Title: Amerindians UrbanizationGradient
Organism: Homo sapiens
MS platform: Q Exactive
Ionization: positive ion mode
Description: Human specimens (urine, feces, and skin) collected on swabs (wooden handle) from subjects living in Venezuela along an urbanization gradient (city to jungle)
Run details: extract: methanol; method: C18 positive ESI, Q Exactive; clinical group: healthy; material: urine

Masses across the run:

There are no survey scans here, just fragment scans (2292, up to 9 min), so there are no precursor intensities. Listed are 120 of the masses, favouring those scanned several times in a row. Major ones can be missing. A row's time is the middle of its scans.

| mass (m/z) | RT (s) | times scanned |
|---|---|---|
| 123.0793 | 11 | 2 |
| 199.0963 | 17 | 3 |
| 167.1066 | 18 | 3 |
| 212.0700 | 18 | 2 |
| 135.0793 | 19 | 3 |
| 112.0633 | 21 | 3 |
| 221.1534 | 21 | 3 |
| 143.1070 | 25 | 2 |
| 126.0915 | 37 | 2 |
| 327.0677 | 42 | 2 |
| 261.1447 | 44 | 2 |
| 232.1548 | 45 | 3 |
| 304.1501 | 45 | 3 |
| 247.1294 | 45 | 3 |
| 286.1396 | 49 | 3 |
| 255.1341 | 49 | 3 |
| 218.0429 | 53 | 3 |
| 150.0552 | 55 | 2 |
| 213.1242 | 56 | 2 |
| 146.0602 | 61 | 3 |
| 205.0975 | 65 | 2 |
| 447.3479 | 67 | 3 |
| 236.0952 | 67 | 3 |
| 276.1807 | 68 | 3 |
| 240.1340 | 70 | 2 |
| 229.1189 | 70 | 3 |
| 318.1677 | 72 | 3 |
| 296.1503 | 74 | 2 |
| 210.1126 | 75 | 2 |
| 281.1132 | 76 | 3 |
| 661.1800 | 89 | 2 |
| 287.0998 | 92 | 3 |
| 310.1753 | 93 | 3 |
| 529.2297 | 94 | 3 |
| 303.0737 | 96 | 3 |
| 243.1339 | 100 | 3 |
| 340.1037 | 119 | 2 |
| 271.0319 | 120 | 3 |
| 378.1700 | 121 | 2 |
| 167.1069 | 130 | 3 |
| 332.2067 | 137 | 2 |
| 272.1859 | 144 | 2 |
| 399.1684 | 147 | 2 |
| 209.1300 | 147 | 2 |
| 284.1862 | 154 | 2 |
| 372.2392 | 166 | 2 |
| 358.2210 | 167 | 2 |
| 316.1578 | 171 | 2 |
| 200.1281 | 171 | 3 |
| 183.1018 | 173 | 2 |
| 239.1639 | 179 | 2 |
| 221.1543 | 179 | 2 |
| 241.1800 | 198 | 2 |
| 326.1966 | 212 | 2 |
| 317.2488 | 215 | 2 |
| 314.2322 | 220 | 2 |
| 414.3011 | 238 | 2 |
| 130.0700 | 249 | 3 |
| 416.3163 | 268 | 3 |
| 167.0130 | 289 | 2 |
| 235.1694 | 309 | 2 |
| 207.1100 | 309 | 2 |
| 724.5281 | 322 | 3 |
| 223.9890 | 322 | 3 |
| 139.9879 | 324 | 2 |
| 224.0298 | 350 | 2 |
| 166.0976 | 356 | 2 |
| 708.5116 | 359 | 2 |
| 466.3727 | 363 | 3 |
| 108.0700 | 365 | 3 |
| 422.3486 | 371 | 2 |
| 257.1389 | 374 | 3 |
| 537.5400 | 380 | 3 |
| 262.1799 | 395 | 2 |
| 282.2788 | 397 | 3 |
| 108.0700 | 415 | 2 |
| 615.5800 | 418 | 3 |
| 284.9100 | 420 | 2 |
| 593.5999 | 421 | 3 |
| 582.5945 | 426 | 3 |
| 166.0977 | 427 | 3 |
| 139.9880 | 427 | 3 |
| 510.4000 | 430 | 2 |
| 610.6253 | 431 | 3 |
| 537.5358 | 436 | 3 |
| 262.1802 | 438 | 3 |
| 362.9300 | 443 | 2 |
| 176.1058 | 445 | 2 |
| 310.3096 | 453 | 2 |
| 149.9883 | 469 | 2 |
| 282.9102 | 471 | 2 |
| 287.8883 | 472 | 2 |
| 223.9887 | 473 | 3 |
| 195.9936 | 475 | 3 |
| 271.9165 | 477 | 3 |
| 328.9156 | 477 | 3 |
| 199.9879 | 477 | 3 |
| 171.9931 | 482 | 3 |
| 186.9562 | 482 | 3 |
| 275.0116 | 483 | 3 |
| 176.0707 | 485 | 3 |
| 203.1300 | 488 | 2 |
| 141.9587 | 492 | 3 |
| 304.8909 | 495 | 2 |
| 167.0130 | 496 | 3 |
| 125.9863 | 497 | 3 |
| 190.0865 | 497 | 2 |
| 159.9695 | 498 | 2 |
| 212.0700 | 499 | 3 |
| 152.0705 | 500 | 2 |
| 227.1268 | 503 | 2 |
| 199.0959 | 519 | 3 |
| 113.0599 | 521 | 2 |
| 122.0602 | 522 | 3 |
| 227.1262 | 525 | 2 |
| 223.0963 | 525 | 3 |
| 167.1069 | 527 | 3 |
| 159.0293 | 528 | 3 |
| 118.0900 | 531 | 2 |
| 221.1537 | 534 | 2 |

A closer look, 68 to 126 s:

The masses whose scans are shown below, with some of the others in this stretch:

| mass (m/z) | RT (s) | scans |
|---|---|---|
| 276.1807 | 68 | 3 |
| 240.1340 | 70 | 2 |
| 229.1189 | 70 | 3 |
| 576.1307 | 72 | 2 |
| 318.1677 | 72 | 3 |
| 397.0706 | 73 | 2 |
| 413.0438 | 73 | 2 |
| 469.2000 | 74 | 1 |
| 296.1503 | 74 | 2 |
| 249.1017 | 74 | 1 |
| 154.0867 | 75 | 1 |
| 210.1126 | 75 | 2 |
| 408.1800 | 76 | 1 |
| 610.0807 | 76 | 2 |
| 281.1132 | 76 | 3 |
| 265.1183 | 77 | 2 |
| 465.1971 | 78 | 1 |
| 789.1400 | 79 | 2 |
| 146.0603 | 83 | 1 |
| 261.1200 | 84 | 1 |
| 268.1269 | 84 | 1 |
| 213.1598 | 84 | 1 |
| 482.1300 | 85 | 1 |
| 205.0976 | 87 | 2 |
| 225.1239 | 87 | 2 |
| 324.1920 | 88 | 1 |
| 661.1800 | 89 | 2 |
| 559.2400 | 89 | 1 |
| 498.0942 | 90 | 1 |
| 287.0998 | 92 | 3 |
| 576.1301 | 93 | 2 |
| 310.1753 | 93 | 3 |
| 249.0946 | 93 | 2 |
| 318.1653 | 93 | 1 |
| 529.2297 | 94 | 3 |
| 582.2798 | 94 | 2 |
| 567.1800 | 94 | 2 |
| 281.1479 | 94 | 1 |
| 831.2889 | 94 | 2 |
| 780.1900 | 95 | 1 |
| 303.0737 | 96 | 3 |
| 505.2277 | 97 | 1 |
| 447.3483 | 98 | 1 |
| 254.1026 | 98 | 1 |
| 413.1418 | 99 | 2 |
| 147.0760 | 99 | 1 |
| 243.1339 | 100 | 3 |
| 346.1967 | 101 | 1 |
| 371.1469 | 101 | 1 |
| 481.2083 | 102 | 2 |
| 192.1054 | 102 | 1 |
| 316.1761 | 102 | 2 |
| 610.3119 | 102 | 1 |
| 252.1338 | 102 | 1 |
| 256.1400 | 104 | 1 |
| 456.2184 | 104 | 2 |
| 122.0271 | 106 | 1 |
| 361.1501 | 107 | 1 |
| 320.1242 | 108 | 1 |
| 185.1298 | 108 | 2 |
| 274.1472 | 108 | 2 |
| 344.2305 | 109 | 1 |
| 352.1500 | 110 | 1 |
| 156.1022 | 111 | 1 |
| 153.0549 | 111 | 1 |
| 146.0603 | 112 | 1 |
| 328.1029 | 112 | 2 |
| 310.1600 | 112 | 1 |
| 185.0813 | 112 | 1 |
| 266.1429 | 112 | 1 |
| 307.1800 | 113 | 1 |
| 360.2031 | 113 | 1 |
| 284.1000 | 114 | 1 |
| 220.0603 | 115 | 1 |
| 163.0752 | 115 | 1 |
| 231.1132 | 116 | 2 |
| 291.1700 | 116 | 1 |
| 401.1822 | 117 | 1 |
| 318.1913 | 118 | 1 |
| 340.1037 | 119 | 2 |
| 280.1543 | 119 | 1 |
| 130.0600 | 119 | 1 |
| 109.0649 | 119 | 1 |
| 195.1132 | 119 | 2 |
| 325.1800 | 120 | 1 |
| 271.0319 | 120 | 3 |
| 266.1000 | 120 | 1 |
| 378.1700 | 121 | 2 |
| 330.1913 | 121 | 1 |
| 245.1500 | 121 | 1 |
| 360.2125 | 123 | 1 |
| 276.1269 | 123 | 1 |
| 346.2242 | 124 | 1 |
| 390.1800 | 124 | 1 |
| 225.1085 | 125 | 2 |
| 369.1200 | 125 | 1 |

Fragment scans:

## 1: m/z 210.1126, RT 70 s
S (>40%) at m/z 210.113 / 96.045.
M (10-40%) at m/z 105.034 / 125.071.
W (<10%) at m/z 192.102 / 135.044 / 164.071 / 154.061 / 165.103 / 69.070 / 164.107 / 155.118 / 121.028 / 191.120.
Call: Ion formula C11H16NO3+; adduct and structure open.
Assigned peaks:
  69.070 = C5H9+
  96.045 = C5H6NO+
  105.034 = C7H5O+
  121.028 = C7H5O2+ (loss of C4H11NO)
  135.044 = C8H7O2+ (loss of C3H9NO)
  164.071 = C9H10NO2+ (loss of C2H6O)
  164.107 = C10H14NO+ (loss of CH2O2)
  192.102 = C11H14NO2+ (loss of H2O)
  210.113 = precursor

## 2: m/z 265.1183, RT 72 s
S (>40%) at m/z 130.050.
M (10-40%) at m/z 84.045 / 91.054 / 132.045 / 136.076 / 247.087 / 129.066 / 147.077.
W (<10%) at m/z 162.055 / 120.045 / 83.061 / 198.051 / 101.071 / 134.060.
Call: C13H16N2O4, seen as [M+H]+. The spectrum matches Phenylacetylglutamine, NC(=O)CCC(NC(=O)Cc1ccccc1)C(=O)O (MSI level 2).
Assigned peaks:
  83.061 = C4H7N2+
  84.045 = C4H6NO+
  91.054 = C7H7+ benzyl/tropylium
  101.071 = C4H9N2O+
  129.066 = C5H9N2O2+
  130.050 = C5H8NO3+
  136.076 = C8H10NO+
  147.077 = C5H11N2O3+

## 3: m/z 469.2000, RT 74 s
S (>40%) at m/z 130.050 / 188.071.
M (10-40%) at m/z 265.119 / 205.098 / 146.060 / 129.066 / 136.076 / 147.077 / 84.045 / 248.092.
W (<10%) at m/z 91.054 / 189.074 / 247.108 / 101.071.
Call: Ranked ion formulas (unconfirmed): C22H33N2O7S+, score 0.48. Low-mass fragments fit 147.077 C5H11N2O3+, 136.076 C8H10NO+, 130.050 C5H8NO3+, 129.066 C5H9N2O2+, 91.054 C7H7+, 84.045 C4H6NO+. Often a marker: 136.076 (tyrosine immonium); isomers are possible.

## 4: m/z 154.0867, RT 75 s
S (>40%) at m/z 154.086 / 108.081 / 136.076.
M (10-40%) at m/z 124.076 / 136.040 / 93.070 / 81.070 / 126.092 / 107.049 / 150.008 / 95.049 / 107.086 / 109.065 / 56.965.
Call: Tentative composition C8H12NO2+.
Assigned peaks:
  81.070 = C6H9+ (loss of C2H3NO2)
  93.070 = C7H9+ (loss of CH3NO2)
  95.049 = C6H7O+ (loss of C2H5NO)
  107.049 = C7H7O+ (loss of CH5NO)
  108.081 = C7H10N+ (loss of CH2O2)
  109.065 = C7H9O+ (loss of CH3NO)
  124.076 = C7H10NO+ (loss of CH2O)
  126.092 = C7H12NO+ (loss of CO)
  136.076 = C8H10NO+ (loss of H2O)
  154.086 = precursor

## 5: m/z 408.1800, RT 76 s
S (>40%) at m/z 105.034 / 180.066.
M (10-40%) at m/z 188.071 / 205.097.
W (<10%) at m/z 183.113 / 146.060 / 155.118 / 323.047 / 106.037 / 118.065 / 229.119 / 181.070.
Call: Ranked ion formulas (unconfirmed): C16H30N3O7S+, score 0.53. Under C16H30N3O7S+: fragment formulas: 205.097 C11H13N2O2+, 188.071 C11H10NO2+, 183.113 C9H15N2O2+, 180.066 C9H10NO3+, 155.118 C8H15N2O+, 146.060 C9H8NO+, 105.034 C7H5O+.

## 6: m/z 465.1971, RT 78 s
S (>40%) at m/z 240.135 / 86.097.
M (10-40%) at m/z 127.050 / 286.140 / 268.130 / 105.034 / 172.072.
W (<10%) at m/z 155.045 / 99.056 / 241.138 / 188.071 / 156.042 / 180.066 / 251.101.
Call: Low-mass fragments fit 172.072 C6H10N3O3+, 155.045 C6H7N2O3+, 127.050 C5H7N2O2+, 99.056 C4H7N2O+, 86.097 C5H12N+. Often a marker: 86.097 (leucine or isoleucine immonium); isomers are possible.

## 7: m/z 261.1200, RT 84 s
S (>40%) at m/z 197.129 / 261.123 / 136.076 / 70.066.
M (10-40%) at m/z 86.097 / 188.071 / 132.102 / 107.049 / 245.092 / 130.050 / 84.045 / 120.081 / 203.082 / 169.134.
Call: Low-mass fragments fit 169.134 C9H17N2O+, 136.076 C8H10NO+, 132.102 C6H14NO2+, 130.050 C5H8NO3+, 120.081 C8H10N+, 107.049 C7H7O+, 86.097 C5H12N+, 84.045 C4H6NO+, 70.066 C4H8N+. Often a marker: 136.076 (tyrosine immonium), 86.097 (leucine or isoleucine immonium), 70.066 (proline immonium); isomers are possible.

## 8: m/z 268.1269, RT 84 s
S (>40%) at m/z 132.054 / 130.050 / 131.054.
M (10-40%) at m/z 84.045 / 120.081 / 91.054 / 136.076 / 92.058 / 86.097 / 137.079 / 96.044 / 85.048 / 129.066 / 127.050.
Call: Low-mass fragments fit 130.050 C5H8NO3+, 129.066 C5H9N2O2+, 127.050 C5H7N2O2+, 96.044 C5H6NO+, 86.097 C5H12N+, 84.045 C4H6NO+. Often a marker: 86.097 (leucine or isoleucine immonium), 84.045 (glutamate or glutamine fragment); isomers are possible.

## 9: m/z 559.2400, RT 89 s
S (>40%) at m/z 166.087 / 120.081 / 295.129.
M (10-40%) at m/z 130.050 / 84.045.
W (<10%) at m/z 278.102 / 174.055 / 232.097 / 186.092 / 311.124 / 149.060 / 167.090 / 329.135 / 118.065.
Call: Low-mass fragments fit 130.050 C5H8NO3+, 120.081 C8H10N+, 84.045 C4H6NO+. Often a marker: 120.081 (phenylalanine immonium); isomers are possible.

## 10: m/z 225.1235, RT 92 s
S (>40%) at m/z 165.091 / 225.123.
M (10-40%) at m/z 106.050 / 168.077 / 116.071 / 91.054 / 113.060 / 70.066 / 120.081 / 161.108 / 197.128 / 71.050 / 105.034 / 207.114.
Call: Ion formula C11H17N2O3+; adduct and structure open.
Assigned peaks:
  70.066 = C4H8N+
  71.050 = C4H7O+
  91.054 = C7H7+
  105.034 = C7H5O+
  106.050 = C3H8NO3+
  113.060 = C6H9O2+
  116.071 = C5H10NO2+
  120.081 = C8H10N+
  161.108 = C10H13N2+ (loss of CH2O2 + H2O)
  165.091 = C10H13O2+ (loss of CH4N2O)
  197.128 = C10H17N2O2+ (loss of CO)
  207.114 = C11H15N2O2+ (loss of H2O)
  225.123 = precursor

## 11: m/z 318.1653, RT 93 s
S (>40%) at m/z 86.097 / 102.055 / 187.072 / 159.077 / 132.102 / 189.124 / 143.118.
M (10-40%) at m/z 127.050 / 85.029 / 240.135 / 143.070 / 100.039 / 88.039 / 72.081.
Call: Likely formula C13H23N3O6 ([M+H]+, ion C13H24N3O6+).
Assigned peaks:
  72.081 = C4H10N+
  85.029 = C4H5O2+
  86.097 = C5H12N+
  88.039 = C3H6NO2+
  100.039 = C4H6NO2+
  102.055 = C4H8NO2+
  127.050 = C5H7N2O2+
  132.102 = C6H14NO2+
  143.070 = C7H11O3+
  143.118 = C7H15N2O+
  159.077 = C6H11N2O3+
  187.072 = C7H11N2O4+
  189.124 = C8H17N2O3+
  240.135 = C11H18N3O3+ (loss of C2H6O3)

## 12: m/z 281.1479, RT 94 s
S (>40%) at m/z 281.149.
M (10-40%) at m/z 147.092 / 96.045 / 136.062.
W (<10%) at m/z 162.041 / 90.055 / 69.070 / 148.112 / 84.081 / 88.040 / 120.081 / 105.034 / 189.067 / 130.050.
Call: Low-mass fragments fit 162.041 C6H4N5O+, 148.112 C10H14N+, 147.092 C9H11N2+, 136.062 C5H6N5+, 130.050 C5H8NO3+, 120.081 C8H10N+, 96.045 C5H6NO+, 90.055 C3H8NO2+, 88.040 C3H6NO2+, 84.081 C5H10N+, 69.070 C5H9+. Often a marker: 136.062 (protonated adenine); isomers are possible.

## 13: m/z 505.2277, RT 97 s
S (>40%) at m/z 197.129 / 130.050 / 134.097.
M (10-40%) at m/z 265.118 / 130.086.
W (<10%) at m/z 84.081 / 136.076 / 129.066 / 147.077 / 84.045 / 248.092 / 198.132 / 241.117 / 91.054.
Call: Low-mass fragments fit 147.077 C5H11N2O3+, 136.076 C8H10NO+, 134.097 C9H12N+, 130.086 C6H12NO2+, 130.050 C5H8NO3+, 129.066 C5H9N2O2+, 84.081 C5H10N+, 84.045 C4H6NO+.

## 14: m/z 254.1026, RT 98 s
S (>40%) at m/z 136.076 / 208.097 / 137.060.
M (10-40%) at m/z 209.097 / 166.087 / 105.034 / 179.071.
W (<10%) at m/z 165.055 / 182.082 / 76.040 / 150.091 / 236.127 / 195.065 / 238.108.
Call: Likely formula C12H15NO5 ([M+H]+, ion C12H16NO5+). Class: Carboxylic acids and derivatives.
Assigned peaks:
  76.040 = C2H6NO2+
  105.034 = C7H5O+
  136.076 = C8H10NO+
  137.060 = C8H9O2+
  150.091 = C9H12NO+
  165.055 = C9H9O3+ (loss of C3H7NO2)
  166.087 = C9H12NO2+ (loss of C3H4O3)
  179.071 = C10H11O3+ (loss of C2H5NO2)
  182.082 = C9H12NO3+ (loss of C3H4O2)
  195.065 = C10H11O4+ (loss of C2H5NO)
  208.097 = C11H14NO3+ (loss of CH2O2)

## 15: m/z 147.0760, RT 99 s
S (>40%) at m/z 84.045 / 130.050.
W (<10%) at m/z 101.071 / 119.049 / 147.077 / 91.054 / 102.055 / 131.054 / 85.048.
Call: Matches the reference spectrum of Glutamine. Formula C5H10N2O3, ion [M+H]+, structure C(=O)(O)C(N)CCC(=N)O.
Assigned peaks:
  84.045 = C4H6NO+ (loss of CH5NO2)
  101.071 = C4H9N2O+ (loss of CH2O2)
  102.055 = C4H8NO2+ (loss of CH3NO)
  130.050 = C5H8NO3+ (loss of NH3)
  147.077 = precursor

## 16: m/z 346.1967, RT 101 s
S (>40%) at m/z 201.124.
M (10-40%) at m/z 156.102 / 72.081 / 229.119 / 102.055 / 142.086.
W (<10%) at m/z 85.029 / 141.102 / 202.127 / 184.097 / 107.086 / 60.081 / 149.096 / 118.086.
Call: Likely formula C15H27N3O6 ([M+H]+, ion C15H28N3O6+).
Ranked candidates for C15H27N3O6 [M+H]+:
  COC(=O)CC(N)C(=O)NC(C(=O)NC(C(=O)O)C(C)C)C(C)C (in silico): 0.07
  Asp-Leu-Val, CC(C)CC(NC(=O)C(N)CC(=O)O)C(=O)NC(C(=O)O)C(C)C: 0.03
  something else: 0.90
Assigned peaks:
  72.081 = C4H10N+
  85.029 = C4H5O2+
  102.055 = C4H8NO2+
  141.102 = C7H13N2O+
  142.086 = C7H12NO2+
  156.102 = C8H14NO2+
  201.124 = C9H17N2O3+
  229.119 = C10H17N2O4+

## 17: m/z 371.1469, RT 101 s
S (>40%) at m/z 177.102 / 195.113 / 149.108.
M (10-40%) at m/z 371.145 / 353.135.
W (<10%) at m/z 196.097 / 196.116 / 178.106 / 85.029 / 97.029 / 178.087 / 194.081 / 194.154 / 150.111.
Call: Ranked ion formulas (unconfirmed): C17H19N6O4+, score 0.61; C16H23N2O8+, score 0.13. The first would be C17H18N6O4 as [M+H]+. Under C17H19N6O4+: peaks explained: 353.135 C17H17N6O3+, 196.097 C10H14NO3+, 195.113 C10H15N2O2+, 177.102 C10H13N2O+, 149.108 C9H13N2+.

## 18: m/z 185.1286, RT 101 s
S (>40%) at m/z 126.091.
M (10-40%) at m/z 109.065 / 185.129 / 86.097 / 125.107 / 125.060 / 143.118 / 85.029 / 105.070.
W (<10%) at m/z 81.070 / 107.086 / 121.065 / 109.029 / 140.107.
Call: Tentative composition C9H17N2O2+.
Assigned peaks:
  81.070 = C6H9+
  85.029 = C4H5O2+
  86.097 = C5H12N+ (loss of C4H5NO2)
  105.070 = C8H9+
  107.086 = C8H11+ (loss of CH6N2O2)
  109.065 = C7H9O+ (loss of C2H8N2O)
  121.065 = C8H9O+
  125.060 = C7H9O2+ (loss of C2H8N2)
  125.107 = C7H13N2+ (loss of C2H4O2)
  126.091 = C7H12NO+ (loss of C2H5NO)
  140.107 = C8H14NO+ (loss of CH3NO)
  143.118 = C7H15N2O+ (loss of C2H2O)
  185.129 = precursor

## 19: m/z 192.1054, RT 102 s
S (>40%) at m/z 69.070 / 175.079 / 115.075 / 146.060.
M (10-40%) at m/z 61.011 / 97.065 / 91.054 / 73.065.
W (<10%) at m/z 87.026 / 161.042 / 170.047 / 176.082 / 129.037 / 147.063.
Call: Ion formula C8H18NO2S+; adduct and structure open.
Assigned peaks:
  61.011 = C2H5S+
  69.070 = C5H9+
  73.065 = C4H9O+
  87.026 = C4H7S+
  91.054 = C7H7+
  97.065 = C6H9O+
  115.075 = C6H11O2+ (loss of C2H7NS)
  175.079 = C8H15O2S+ (loss of NH3)

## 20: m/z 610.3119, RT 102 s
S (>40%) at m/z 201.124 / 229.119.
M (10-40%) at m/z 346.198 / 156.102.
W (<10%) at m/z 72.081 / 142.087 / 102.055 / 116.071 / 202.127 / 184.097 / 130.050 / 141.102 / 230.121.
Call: Low-mass fragments fit 156.102 C8H14NO2+, 142.087 C7H12NO2+, 72.081 C4H10N+.

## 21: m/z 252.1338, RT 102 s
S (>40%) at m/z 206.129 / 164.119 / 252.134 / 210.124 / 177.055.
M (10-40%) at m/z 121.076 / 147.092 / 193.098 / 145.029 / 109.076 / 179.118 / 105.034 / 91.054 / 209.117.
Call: Likely formula C12H17N3O3 ([M+H]+, ion C12H18N3O3+).
Assigned peaks:
  91.054 = C7H7+
  105.034 = C7H5O+
  109.076 = C6H9N2+
  121.076 = C7H9N2+
  145.029 = C9H5O2+
  147.092 = C9H11N2+
  164.119 = C9H14N3+ (loss of C3H4O3)
  177.055 = C10H9O3+ (loss of C2H9N3)
  179.118 = C10H15N2O+ (loss of C2H3NO2)
  193.098 = C10H13N2O2+ (loss of C2H5NO)
  206.129 = C11H16N3O+ (loss of CH2O2)
  210.124 = C10H16N3O2+ (loss of C2H2O)
  252.134 = precursor

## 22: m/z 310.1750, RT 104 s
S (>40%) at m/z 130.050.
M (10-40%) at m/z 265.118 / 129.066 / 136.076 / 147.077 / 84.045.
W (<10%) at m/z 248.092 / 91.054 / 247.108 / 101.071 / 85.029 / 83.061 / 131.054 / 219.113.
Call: Tentative composition C15H24N3O4+.
Assigned peaks:
  84.045 = C4H6NO+
  91.054 = C7H7+
  129.066 = C5H9N2O2+
  130.050 = C5H8NO3+
  136.076 = C8H10NO+
  147.077 = C5H11N2O3+
  247.108 = C13H15N2O3+
  265.118 = C13H17N2O4+ (loss of C2H7N)

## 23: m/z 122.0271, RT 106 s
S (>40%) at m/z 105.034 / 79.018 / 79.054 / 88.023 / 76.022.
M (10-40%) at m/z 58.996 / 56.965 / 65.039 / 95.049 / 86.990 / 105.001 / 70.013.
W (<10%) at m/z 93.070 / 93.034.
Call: Ion formula C3H8NO2S+; adduct and structure open. Much of the strong signal is not assigned to this ion.

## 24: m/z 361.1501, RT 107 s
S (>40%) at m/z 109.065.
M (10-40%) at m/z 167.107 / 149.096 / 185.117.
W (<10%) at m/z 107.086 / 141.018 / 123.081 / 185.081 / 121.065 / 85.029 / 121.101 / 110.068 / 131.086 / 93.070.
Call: Likely formula C16H24O9 ([M+H]+, ion C16H25O9+).
Assigned peaks:
  85.029 = C4H5O2+
  107.086 = C8H11+
  109.065 = C7H9O+
  121.065 = C8H9O+
  123.081 = C8H11O+
  141.018 = C6H5O4+
  149.096 = C10H13O+
  167.107 = C10H15O2+
  185.081 = C9H13O4+
  185.117 = C10H17O3+

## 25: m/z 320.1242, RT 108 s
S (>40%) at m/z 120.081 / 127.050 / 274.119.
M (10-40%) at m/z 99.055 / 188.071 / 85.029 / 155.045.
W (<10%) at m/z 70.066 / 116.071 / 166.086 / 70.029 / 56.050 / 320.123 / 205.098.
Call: Likely formula C15H17N3O5 ([M+H]+, ion C15H18N3O5+).
Assigned peaks:
  56.050 = C3H6N+
  70.029 = C3H4NO+
  70.066 = C4H8N+
  85.029 = C4H5O2+
  99.055 = C4H7N2O+
  116.071 = C5H10NO2+
  120.081 = C8H10N+
  127.050 = C5H7N2O2+
  155.045 = C6H7N2O3+
  166.086 = C9H12NO2+
  188.071 = C11H10NO2+
  205.098 = C11H13N2O2+
  274.119 = C14H16N3O3+ (loss of CH2O2)
  320.123 = precursor

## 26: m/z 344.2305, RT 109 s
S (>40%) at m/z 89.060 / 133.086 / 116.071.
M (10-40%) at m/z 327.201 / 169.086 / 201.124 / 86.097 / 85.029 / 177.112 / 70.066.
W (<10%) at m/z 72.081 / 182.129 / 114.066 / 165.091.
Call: Ion formula C14H34NO8+; adduct and structure open.
Assigned peaks:
  85.029 = C4H5O2+
  89.060 = C4H9O2+
  133.086 = C6H13O3+
  165.091 = C10H13O2+
  169.086 = C9H13O3+
  177.112 = C8H17O4+
  327.201 = C14H31O8+ (loss of NH3)

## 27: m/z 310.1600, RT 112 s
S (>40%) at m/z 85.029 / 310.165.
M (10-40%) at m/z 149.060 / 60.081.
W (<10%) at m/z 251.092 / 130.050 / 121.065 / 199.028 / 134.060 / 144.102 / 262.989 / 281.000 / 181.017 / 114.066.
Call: Ranked ion formulas (unconfirmed): C11H24N3O7+, score 0.11. Low-mass fragments fit 130.050 C5H8NO3+, 121.065 C8H9O+, 85.029 C4H5O2+, 60.081 C3H10N+. Often a marker: 85.029 (the acylcarnitine marker); isomers are possible.

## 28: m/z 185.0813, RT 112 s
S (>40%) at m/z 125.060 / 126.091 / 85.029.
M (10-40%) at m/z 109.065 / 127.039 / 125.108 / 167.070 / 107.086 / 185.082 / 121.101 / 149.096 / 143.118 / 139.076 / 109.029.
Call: Neutral losses: H2O to 167.070, CH2O2 to 139.076, C2H4O2 to 125.060. Low-mass fragments fit 127.039 C6H7O3+, 125.060 C7H9O2+, 109.065 C7H9O+, 109.029 C6H5O2+, 107.086 C8H11+, 85.029 C4H5O2+.

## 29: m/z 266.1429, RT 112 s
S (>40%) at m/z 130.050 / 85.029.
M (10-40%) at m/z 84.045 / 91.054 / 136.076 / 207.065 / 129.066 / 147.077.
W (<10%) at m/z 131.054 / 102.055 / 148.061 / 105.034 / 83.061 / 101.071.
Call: Ranked ion formulas (unconfirmed): C11H24NO4S+, score 0.22. Low-mass fragments fit 91.054 C7H7+. Often a marker: 91.054 (benzyl or tropylium); isomers are possible.

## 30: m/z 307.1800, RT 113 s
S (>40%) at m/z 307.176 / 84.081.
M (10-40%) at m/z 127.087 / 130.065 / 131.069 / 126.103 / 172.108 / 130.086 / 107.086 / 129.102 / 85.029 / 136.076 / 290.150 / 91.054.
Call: Ranked ion formulas (unconfirmed): C20H23N2O+, score 0.66; C12H27N4O3S+, score 0.12. The first would be C20H22N2O as [M+H]+. Under C20H23N2O+: peaks explained: 136.076 C8H10NO+, 130.065 C9H8N+, 129.102 C6H13N2O+, 127.087 C6H11N2O+, 107.086 C8H11+, 91.054 C7H7+, 84.081 C5H10N+.

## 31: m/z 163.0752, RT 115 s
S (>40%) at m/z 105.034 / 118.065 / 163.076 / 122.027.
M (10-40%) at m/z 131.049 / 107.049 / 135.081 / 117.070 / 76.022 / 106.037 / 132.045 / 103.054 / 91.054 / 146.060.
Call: Likely formula C10H10O2 ([M+H]+, ion C10H11O2+).
Ranked candidates for C10H10O2 [M+H]+:
  Benzoylacetone, CC(=O)CC(=O)c1ccccc1: 0.25
  Allyl benzoate, C=CCOC(=O)c1ccccc1: 0.08
  2,3,4,5-tetrahydro-1-benzoxepin-3-one, O=C1CCc2ccccc2OC1: 0.07
  something else: 0.60
Assigned peaks:
  91.054 = C7H7+ (loss of C3H4O2)
  103.054 = C8H7+ (loss of C2H4O2)
  105.034 = C7H5O+ (loss of C3H6O)
  107.049 = C7H7O+ (loss of C3H4O)
  117.070 = C9H9+ (loss of CH2O2)
  131.049 = C9H7O+ (loss of CH4O)
  135.081 = C9H11O+ (loss of CO)
  163.076 = precursor

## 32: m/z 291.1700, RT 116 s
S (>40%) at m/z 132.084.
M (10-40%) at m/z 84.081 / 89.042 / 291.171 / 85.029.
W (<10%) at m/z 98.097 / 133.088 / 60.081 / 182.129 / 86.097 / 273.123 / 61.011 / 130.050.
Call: Low-mass fragments fit 98.097 C6H12N+, 85.029 C4H5O2+, 84.081 C5H10N+. Often a marker: 84.081 (lysine or pipecolate immonium); isomers are possible.

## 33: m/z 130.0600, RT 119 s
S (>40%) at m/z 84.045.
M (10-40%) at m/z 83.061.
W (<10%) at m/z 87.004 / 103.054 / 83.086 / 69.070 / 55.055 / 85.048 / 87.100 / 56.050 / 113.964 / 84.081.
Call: Low-mass fragments fit 84.045 C4H6NO+, 83.061 C4H7N2+. Often a marker: 84.045 (glutamate or glutamine fragment); isomers are possible.

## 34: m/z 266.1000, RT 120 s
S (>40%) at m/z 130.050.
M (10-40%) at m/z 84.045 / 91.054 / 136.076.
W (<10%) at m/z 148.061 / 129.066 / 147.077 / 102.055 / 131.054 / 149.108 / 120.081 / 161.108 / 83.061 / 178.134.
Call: Likely formula C13H15NO5 ([M+H]+, ion C13H16NO5+).
Assigned peaks:
  84.045 = C4H6NO+
  91.054 = C7H7+
  102.055 = C4H8NO2+
  120.081 = C8H10N+
  130.050 = C5H8NO3+
  136.076 = C8H10NO+
  148.061 = C5H10NO4+

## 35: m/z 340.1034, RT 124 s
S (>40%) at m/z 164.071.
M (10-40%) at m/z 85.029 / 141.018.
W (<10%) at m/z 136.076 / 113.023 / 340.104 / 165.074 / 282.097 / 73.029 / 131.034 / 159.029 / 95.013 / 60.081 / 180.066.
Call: Likely formula C15H17NO8 ([M+H]+, ion C15H18NO8+).
Ranked candidates for C15H17NO8 [M+H]+:
  C=CC(=O)Nc1ccc(OC2OC(C(=O)O)C(O)C(O)C2O)cc1: 0.05
  6-Hydroxy-5-methoxyindole glucuronide, COc1cc2cc[nH]c2cc1OC1OC(C(=O)O)C(O)C(O)C1O: 0.05
  5-Hydroxy-6-methoxyindole glucuronide, COc1cc2[nH]ccc2cc1OC1OC(C(=O)O)C(O)C(O)C1O: 0.04
  something else: 0.86
Assigned peaks:
  85.029 = C4H5O2+
  113.023 = C5H5O3+
  136.076 = C8H10NO+
  141.018 = C6H5O4+
  164.071 = C9H10NO2+
  340.104 = precursor

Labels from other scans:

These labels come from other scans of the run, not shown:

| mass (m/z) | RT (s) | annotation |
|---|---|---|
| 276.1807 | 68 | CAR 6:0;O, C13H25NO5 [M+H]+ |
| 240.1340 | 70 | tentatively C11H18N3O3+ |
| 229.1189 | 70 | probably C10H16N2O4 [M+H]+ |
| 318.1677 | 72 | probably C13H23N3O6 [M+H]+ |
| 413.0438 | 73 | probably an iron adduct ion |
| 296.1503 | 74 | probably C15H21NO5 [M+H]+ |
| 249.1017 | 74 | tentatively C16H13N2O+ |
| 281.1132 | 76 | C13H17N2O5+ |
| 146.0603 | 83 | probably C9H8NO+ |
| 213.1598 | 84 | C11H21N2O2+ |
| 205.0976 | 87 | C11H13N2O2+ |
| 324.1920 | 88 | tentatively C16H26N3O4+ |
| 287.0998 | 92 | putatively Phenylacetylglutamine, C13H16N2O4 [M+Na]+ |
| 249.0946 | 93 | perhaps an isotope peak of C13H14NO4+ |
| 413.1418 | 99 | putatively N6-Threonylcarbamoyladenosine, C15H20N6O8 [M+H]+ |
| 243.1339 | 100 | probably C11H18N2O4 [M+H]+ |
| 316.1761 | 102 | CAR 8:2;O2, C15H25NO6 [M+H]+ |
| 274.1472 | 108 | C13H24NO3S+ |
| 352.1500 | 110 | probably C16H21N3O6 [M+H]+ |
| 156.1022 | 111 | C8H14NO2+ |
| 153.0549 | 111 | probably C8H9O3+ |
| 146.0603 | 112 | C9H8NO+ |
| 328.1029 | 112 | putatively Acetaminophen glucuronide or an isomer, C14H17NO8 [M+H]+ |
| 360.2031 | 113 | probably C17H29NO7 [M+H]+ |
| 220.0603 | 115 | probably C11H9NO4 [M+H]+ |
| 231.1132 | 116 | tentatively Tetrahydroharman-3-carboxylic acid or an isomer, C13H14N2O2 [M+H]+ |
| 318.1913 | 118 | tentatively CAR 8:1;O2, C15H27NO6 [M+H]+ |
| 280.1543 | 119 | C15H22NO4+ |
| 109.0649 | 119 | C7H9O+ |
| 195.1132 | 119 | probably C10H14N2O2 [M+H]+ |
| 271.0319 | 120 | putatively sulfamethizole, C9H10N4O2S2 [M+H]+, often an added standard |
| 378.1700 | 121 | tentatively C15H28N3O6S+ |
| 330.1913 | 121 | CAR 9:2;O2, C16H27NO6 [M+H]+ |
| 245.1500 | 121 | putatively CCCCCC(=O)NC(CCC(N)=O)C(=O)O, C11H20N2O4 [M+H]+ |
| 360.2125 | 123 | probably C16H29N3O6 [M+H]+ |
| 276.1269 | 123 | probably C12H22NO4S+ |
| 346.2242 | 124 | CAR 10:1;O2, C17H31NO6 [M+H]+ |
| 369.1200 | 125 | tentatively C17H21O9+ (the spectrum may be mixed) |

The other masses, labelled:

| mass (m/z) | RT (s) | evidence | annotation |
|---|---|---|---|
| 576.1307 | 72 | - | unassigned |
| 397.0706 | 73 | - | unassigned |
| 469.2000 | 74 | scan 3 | unassigned |
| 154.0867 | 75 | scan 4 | tentatively C8H12NO2+ |
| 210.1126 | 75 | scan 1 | C11H16NO3+ |
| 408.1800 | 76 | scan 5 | unassigned |
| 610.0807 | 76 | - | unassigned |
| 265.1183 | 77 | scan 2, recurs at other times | putatively Phenylacetylglutamine, C13H16N2O4 [M+H]+ (perhaps background, or a peak's tail) |
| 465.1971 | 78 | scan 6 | unassigned |
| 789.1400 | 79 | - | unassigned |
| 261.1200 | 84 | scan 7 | unassigned |
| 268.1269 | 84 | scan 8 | unassigned |
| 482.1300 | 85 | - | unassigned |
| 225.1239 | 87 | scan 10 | C11H17N2O3+ |
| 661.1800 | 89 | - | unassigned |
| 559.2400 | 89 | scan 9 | unassigned |
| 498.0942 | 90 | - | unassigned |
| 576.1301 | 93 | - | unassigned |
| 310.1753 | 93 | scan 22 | tentatively C15H24N3O4+ |
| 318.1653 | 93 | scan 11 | probably C13H23N3O6 [M+H]+ |
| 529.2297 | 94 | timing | probably [2M+H]+ of the molecule that gives 287.0998 (putatively Phenylacetylglutamine) |
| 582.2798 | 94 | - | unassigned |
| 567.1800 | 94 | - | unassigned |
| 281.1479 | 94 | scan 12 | unassigned |
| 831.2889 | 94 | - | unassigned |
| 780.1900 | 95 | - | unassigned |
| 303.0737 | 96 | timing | probably [M+K]+ of the molecule that gives 287.0998 (putatively Phenylacetylglutamine) |
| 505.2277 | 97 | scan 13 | unassigned |
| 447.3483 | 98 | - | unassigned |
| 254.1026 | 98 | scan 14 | probably C12H15NO5 [M+H]+ |
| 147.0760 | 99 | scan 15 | putatively Glutamine, C5H10N2O3 [M+H]+ |
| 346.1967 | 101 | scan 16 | probably C15H27N3O6 [M+H]+ |
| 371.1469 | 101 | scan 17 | unassigned |
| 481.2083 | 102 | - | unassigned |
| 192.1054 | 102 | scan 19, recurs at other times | C8H18NO2S+ (perhaps background, or a peak's tail) |
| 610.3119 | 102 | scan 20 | unassigned |
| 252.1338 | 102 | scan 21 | probably C12H17N3O3 [M+H]+ |
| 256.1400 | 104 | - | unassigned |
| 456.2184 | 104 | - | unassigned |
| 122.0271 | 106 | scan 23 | probably C3H8NO2S+ (the spectrum may be mixed) |
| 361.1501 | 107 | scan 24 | probably C16H24O9 [M+H]+ |
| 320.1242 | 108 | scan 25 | probably C15H17N3O5 [M+H]+ |
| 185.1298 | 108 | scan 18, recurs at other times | tentatively C9H17N2O2+ (perhaps background, or a peak's tail) |
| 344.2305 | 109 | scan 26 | C14H34NO8+ |
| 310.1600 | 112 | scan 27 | unassigned |
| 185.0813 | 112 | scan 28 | unassigned |
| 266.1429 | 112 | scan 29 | unassigned |
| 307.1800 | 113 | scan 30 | unassigned |
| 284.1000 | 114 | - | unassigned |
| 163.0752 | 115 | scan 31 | probably C10H10O2 [M+H]+ |
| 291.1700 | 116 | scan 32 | unassigned |
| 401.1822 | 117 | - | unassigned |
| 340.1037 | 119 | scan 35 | probably C15H17NO8 [M+H]+ |
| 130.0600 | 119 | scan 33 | unassigned |
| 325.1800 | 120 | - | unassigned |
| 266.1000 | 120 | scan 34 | probably C13H15NO5 [M+H]+ |
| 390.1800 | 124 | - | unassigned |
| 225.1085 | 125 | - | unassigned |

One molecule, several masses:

- At 92 s, 3 masses probably come from one molecule, putatively Phenylacetylglutamine (C13H16N2O4): 287.0998 [M+Na]+, 303.0737 [M+K]+ and 529.2297 [2M+H]+.